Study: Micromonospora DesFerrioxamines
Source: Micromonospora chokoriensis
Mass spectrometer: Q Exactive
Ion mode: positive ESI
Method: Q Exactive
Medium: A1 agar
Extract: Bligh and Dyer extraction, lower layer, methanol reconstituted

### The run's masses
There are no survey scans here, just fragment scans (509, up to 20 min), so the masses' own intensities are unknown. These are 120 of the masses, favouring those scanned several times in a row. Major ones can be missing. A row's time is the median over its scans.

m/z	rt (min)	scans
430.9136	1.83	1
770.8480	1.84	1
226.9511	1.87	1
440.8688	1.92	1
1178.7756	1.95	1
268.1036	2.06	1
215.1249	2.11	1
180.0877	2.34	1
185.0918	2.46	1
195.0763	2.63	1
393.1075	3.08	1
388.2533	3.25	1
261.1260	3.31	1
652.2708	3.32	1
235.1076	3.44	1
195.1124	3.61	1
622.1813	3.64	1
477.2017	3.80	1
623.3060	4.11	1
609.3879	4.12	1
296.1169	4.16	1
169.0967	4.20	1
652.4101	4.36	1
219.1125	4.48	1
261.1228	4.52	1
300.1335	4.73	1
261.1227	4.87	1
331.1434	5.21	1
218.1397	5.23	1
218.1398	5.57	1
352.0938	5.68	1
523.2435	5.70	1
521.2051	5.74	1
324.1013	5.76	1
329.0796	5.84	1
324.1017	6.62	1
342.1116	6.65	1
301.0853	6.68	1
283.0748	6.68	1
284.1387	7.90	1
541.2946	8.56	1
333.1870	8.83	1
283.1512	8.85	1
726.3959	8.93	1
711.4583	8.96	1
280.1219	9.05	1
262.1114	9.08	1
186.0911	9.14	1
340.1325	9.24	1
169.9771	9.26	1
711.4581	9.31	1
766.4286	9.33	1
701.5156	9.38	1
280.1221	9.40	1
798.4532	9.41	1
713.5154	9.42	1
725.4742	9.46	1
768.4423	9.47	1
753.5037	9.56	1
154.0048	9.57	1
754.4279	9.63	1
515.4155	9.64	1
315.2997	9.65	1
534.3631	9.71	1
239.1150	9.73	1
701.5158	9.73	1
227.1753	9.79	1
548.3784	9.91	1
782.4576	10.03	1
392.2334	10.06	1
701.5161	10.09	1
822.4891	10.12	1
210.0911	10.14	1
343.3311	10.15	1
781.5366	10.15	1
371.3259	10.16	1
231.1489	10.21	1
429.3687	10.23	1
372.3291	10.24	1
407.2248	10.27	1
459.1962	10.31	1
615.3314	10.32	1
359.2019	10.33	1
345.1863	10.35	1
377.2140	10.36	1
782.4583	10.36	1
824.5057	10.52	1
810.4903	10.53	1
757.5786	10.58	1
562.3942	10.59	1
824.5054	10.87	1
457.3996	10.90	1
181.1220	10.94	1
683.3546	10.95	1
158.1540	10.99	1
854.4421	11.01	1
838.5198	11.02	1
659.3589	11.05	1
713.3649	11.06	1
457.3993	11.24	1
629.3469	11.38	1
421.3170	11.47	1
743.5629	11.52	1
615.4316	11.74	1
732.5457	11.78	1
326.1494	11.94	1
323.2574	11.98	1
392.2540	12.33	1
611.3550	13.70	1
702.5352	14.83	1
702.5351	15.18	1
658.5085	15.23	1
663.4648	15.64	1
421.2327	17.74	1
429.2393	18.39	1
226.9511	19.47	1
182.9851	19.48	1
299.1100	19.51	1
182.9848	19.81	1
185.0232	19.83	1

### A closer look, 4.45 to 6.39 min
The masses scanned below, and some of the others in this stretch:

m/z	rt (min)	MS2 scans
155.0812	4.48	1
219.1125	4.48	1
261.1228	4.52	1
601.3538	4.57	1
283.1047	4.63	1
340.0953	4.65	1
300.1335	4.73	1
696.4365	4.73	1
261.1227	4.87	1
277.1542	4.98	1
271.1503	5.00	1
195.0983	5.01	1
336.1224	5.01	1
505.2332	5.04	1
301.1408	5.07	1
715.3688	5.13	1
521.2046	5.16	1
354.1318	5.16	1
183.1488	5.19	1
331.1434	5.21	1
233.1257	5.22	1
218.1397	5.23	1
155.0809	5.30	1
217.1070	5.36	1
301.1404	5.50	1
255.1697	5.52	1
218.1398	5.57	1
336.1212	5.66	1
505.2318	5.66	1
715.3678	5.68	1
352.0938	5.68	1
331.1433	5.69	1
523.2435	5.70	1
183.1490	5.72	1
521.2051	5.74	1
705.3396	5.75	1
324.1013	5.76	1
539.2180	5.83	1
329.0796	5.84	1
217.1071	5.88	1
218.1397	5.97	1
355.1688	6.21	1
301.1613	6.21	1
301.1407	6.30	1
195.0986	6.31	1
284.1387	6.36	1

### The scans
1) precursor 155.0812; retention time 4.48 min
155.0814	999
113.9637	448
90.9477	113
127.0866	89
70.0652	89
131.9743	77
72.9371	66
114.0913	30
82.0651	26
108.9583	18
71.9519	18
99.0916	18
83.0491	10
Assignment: Ion formula C7H11N2O2+; adduct and structure open.

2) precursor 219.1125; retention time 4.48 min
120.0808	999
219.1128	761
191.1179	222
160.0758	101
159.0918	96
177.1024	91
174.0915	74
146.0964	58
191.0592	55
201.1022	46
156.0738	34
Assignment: Ion C12H15N2O2+, likely [M+H]+ of C12H14N2O2; structure open. Likely class: Carboxylic acids and derivatives.
Annotated peaks: 120.0808 C8H10N+ (C4H5NO2 lost) | 146.0964 C10H12N+ (C2H3NO2 lost) | 159.0918 C10H11N2+ (C2H4O2 lost) | 160.0758 C10H10NO+ (C2H5NO lost) | 174.0915 C11H12NO+ (CH3NO lost) | 177.1024 C10H13N2O+ (C2H2O lost) | 191.1179 C11H15N2O+ (CO lost) | 201.1022 C12H13N2O+ (H2O lost) | 219.1128 C12H15N2O2+ (precursor)
Chance of each structure for C12H14N2O2 [M+H]+: Cyclo(L-Phe-Ala), CC1NC(=O)C(Cc2ccccc2)NC1=O 0.31 | not listed 0.69

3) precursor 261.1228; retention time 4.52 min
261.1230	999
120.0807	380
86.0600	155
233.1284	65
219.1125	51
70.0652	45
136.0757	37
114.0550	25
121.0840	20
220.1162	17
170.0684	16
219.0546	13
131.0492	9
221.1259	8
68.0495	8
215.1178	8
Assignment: Likely cyclo(Phe-4-Hyp), O=C1C(Cc2ccccc2)N=C(O)C2CC(O)CN12 (C14H16N2O3, [M+H]+). Likely class: Carboxylic acids and derivatives.
Annotated peaks: 70.0652 C4H8N+ pyrrolinium (proline/pyrrolidine immonium) | 86.0600 C4H8NO+ | 114.0550 C5H8NO2+ | 120.0807 C8H10N+ phenylalanine immonium | 136.0757 C8H10NO+ | 219.1125 C12H15N2O2+ (C2H2O lost) | 233.1284 C13H17N2O2+ (CO lost) | 261.1230 C14H17N2O3+ (precursor)
Chance of each structure for C14H16N2O3 [M+H]+: cyclo(Phe-4-Hyp), O=C1C(Cc2ccccc2)N=C(O)C2CC(O)CN12 0.71 | cyclo(-L-Phe-D-6-Hyp), O=C1C(Cc2ccccc2)N=C(O)C2(O)CCCN12 0.10 | not listed 0.19

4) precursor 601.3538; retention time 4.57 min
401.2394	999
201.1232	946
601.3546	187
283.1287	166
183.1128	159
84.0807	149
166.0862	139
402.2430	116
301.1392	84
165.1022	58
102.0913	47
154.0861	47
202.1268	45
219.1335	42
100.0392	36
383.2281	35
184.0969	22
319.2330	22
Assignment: [M+H]+, C27H48N6O9, C1(=O)CCC(O)=NCCCCCN(O)C(=O)CCC(O)=NCCCCCN(O)C(=O)CCC(O)=NCCCCCN1O, deferrioxamine E [level 2] Regioisomers cannot be ruled out by MS2. Compound class: Macrolactams.
Annotated peaks: 84.0807 C5H10N+ | 100.0392 C4H6NO2+ | 102.0913 C5H12NO+ | 154.0861 C8H12NO2+ | 165.1022 C9H13N2O+ | 166.0862 C9H12NO2+ | 183.1128 C9H15N2O2+ | 201.1232 C9H17N2O3+ | 219.1335 C9H19N2O4+ | 283.1287 C13H19N2O5+ | 301.1392 C13H21N2O6+ | 319.2330 C14H31N4O4+ | 401.2394 C18H33N4O6+ | 601.3546 C27H49N6O9+ (precursor)

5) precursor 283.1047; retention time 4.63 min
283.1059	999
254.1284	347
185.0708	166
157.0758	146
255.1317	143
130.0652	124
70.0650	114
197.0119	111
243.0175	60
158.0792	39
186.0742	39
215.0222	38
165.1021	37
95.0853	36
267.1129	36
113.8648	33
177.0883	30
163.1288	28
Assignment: Ion formula C14H16N2NaO3+; adduct and structure open. This ion alone may not settle the call.

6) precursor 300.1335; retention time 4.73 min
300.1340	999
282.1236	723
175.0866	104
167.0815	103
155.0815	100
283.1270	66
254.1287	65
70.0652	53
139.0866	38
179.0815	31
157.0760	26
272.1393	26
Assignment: Level 3: related to the [M+H]+ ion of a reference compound, CC(C)CC1NC(=O)C2CC3(O)c4ccccc4NC3N2C1=O, with -CH4 (-16.0313 Da). Formula C16H17N3O3, [M+H]+. The link is tentative.
Annotated peaks: 70.0652 C4H8N+ | 139.0866 C7H11N2O+ | 155.0815 C7H11N2O2+ | 157.0760 C10H9N2+ | 167.0815 C8H11N2O2+ | 175.0866 C10H11N2O+ | 179.0815 C9H11N2O2+ | 254.1287 C15H16N3O+ (CH2O2 lost) | 272.1393 C15H18N3O2+ (CO lost) | 282.1236 C16H16N3O2+ (H2O lost) | 300.1340 C16H18N3O3+ (precursor)

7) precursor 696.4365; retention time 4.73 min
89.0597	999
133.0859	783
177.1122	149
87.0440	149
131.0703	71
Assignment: Likely HO-PEG15-OH, OCCOCCOCCOCCOCCOCCOCCOCCOCCOCCOCCOCCOCCOCCOCCO (C30H62O16, [M+NH4]+). Likely class: Organooxygen compounds.
Annotated peaks: 87.0440 C4H7O2+ | 89.0597 C4H9O2+ from *CCOCCO | 131.0703 C6H11O3+ | 133.0859 C6H13O3+ from *CCOCCOCCO | 177.1122 C8H17O4+ from *CCOCCOCCOCCO
Chance of each structure for C30H62O16 [M+NH4]+: HO-PEG15-OH, OCCOCCOCCOCCOCCOCCOCCOCCOCCOCCOCCOCCOCCOCCOCCO 0.89 | not listed 0.11

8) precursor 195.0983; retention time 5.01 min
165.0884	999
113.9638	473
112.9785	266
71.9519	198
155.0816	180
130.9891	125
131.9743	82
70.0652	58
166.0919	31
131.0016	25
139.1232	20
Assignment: Neutral losses: CH2O to 165.0884. Formula: undetermined. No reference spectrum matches.

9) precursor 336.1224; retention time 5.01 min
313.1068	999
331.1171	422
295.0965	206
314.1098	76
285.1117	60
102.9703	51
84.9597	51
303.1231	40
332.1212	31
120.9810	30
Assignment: Reads as calcium adduct ion (CaC14H22N3O4+).

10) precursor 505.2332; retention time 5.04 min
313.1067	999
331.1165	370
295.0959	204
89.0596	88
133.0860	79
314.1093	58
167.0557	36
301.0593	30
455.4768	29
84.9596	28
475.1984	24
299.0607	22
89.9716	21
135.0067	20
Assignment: By mass alone: 133.0860 C6H13O3+, 89.0596 C4H9O2+. Formula: undetermined. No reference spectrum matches.

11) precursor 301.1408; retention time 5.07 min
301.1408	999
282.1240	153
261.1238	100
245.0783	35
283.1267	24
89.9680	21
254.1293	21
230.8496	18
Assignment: Ion C16H22NaO4+, likely [M+Na]+ of C16H22O4; structure open.

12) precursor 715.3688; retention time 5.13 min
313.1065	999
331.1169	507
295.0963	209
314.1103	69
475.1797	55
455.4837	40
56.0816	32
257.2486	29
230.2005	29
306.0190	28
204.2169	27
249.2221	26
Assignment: Formula candidates: C34H60NaO12S+ 0.52. If right, neutral C34H60O12S, [M+Na]+. Under C34H60NaO12S+: peaks explained: 331.1169 C18H19O6+, 313.1065 C18H17O5+. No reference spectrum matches.

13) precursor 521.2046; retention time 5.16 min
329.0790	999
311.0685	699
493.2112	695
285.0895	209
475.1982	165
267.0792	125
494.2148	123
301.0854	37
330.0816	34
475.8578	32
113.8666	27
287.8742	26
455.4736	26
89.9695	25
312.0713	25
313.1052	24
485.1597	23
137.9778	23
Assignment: Neutral losses: CO to 493.2112. Formula candidates: C26H34ClN2O7+ 0.17. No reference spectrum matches.

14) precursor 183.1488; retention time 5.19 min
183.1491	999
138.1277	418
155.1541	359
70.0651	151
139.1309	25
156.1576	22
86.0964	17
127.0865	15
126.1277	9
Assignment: Ion C10H19N2O+, likely [M+H]+ of C10H18N2O; structure open. Likely class: Carboxylic acids and derivatives.
Annotated peaks: 70.0651 C4H8N+ | 138.1277 C9H16N+ (CH3NO lost) | 155.1541 C9H19N2+ (CO lost) | 183.1491 C10H19N2O+ (precursor)

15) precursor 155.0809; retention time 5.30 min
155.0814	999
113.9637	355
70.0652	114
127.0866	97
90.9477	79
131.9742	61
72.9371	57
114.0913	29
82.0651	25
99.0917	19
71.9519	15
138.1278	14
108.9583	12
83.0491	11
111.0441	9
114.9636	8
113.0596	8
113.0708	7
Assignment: Ion formula C7H11N2O2+; adduct and structure open.

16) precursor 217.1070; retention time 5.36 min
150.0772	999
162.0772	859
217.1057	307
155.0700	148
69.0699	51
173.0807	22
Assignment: Tentative composition C10H17O5+. The call may need more than this one scan. Some main peaks are unassigned, so the spectrum may be mixed.

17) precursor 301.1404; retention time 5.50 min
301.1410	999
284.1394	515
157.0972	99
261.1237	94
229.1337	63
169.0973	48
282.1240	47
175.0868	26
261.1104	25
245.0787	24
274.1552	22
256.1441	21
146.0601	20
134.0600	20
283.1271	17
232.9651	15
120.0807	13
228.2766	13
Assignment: By mass alone: 169.0973 C8H13N2O2+, 157.0972 C7H13N2O2+. Formula: undetermined. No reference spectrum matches.

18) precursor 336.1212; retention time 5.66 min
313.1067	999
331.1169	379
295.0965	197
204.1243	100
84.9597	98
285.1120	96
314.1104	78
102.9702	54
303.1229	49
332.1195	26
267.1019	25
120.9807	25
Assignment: Reads as calcium adduct ion (CaC14H22N3O4+).

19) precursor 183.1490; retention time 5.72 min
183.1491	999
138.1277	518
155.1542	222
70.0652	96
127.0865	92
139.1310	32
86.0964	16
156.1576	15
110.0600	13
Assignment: Tentative composition C10H19N2O+. Likely class: Carboxylic acids and derivatives.
Annotated peaks: 70.0652 C4H8N+ | 127.0865 C6H11N2O+ (C4H8 lost) | 138.1277 C9H16N+ (CH3NO lost) | 155.1542 C9H19N2+ (CO lost) | 183.1491 C10H19N2O+ (precursor)

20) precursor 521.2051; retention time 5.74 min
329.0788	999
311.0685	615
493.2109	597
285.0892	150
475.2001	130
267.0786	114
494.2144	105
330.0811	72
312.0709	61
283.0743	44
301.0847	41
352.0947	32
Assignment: Neutral losses: CO to 493.2109, CH2O2 to 475.2001. Formula: undetermined. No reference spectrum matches.

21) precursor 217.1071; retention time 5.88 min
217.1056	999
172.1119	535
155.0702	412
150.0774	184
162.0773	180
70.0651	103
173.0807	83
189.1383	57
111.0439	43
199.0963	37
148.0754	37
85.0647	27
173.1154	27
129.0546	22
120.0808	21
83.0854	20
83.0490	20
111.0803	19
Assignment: By mass alone: 162.0773 C7H8N5+, 155.0702 C8H11O3+, 150.0774 C6H8N5+, 111.0439 C6H7O2+, 85.0647 C5H9O+, 70.0651 C4H8N+. Formula: undetermined. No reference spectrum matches.

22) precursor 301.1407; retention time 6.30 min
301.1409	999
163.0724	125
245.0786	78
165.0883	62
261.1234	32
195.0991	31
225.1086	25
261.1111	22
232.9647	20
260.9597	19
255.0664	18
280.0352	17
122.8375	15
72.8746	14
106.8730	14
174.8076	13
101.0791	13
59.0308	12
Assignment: Ion formula C16H22NaO4+; adduct and structure open.
Annotated peaks: 163.0724 C8H12NaO2+ | 165.0883 C8H14NaO2+ | 195.0991 C9H16NaO3+ | 245.0786 C12H14NaO4+ (C4H8 lost) | 301.1409 C16H22NaO4+ (precursor)
Chance of each structure for C16H22O4 [M+Na]+: Dibutyl phthalate, CCCCOC(=O)c1ccccc1C(=O)OCCCC 0.23 | not listed 0.77

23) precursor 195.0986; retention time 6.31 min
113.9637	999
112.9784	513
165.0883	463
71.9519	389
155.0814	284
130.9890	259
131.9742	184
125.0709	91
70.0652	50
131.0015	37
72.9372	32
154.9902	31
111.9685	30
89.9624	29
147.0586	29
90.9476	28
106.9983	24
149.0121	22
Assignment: Neutral losses: CH2O to 165.0883. By mass alone: 155.0814 C7H11N2O2+, 125.0709 C6H9N2O+, 70.0652 C4H8N+. Formula: undetermined. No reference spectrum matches.

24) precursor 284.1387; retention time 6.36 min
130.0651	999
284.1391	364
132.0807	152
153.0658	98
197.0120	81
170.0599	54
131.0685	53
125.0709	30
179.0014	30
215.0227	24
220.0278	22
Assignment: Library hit: cyclo(L-Trp-L-Pro); C16H17N3O2; [M+H]+; C1CC2C(=O)NC(Cc3c[nH]c4ccccc34)C(=O)N2C1. (Organic acids and derivatives > Carboxylic acids and derivatives).
Annotated peaks: 125.0709 C6H9N2O+ | 130.0651 C9H8N+ indolylmethyl (quinolinium) | 132.0807 C9H10N+ from *Cc1c[nH]c2ccccc12 | 153.0658 C7H9N2O2+ from *C1NC(=O)C2CCCN2C1=O | 170.0599 C11H8NO+ | 284.1391 C16H18N3O2+ (precursor)

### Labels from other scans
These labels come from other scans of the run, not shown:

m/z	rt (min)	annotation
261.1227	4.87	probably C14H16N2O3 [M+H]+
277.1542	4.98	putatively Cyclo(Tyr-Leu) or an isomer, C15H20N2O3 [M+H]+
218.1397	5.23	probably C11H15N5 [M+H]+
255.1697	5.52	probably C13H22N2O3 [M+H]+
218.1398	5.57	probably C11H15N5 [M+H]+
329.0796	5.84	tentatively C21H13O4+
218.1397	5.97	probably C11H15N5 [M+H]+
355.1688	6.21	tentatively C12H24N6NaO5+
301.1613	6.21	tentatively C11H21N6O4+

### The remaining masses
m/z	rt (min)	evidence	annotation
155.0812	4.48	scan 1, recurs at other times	probably C7H11N2O2+ (perhaps background, or a peak's tail)
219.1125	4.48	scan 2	probably C12H14N2O2 [M+H]+
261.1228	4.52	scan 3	likely cyclo(Phe-4-Hyp), C14H16N2O3 [M+H]+
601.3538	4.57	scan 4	putatively deferrioxamine E, C27H48N6O9 [M+H]+
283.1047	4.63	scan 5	probably C14H16N2NaO3+
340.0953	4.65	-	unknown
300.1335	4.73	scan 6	probably C16H17N3O3 [M+H]+
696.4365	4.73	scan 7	likely HO-PEG15-OH, C30H62O16 [M+NH4]+, usually a lab contaminant
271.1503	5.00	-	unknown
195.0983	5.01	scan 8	unknown
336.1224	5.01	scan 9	probably a calcium adduct ion
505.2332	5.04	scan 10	unknown
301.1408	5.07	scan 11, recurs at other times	probably C16H22O4 [M+Na]+ (perhaps background, or a peak's tail)
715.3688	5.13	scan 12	unknown
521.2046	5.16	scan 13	unknown
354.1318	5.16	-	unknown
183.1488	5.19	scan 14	probably C10H18N2O [M+H]+
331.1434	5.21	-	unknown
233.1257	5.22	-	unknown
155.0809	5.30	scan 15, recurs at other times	probably C7H11N2O2+ (perhaps background, or a peak's tail)
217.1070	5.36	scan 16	tentatively C10H17O5+ (the spectrum may be mixed)
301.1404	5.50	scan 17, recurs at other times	unknown (perhaps background, or a peak's tail)
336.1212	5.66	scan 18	probably a calcium adduct ion
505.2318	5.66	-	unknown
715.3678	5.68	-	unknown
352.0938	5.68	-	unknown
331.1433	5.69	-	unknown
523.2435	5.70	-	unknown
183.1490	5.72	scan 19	tentatively C10H19N2O+
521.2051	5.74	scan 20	unknown
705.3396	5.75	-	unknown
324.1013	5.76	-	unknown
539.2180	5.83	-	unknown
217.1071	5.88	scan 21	unknown
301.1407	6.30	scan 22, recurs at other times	C16H22NaO4+ (perhaps background, or a peak's tail)
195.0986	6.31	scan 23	unknown
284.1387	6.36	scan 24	putatively cyclo(L-Trp-L-Pro), C16H17N3O2 [M+H]+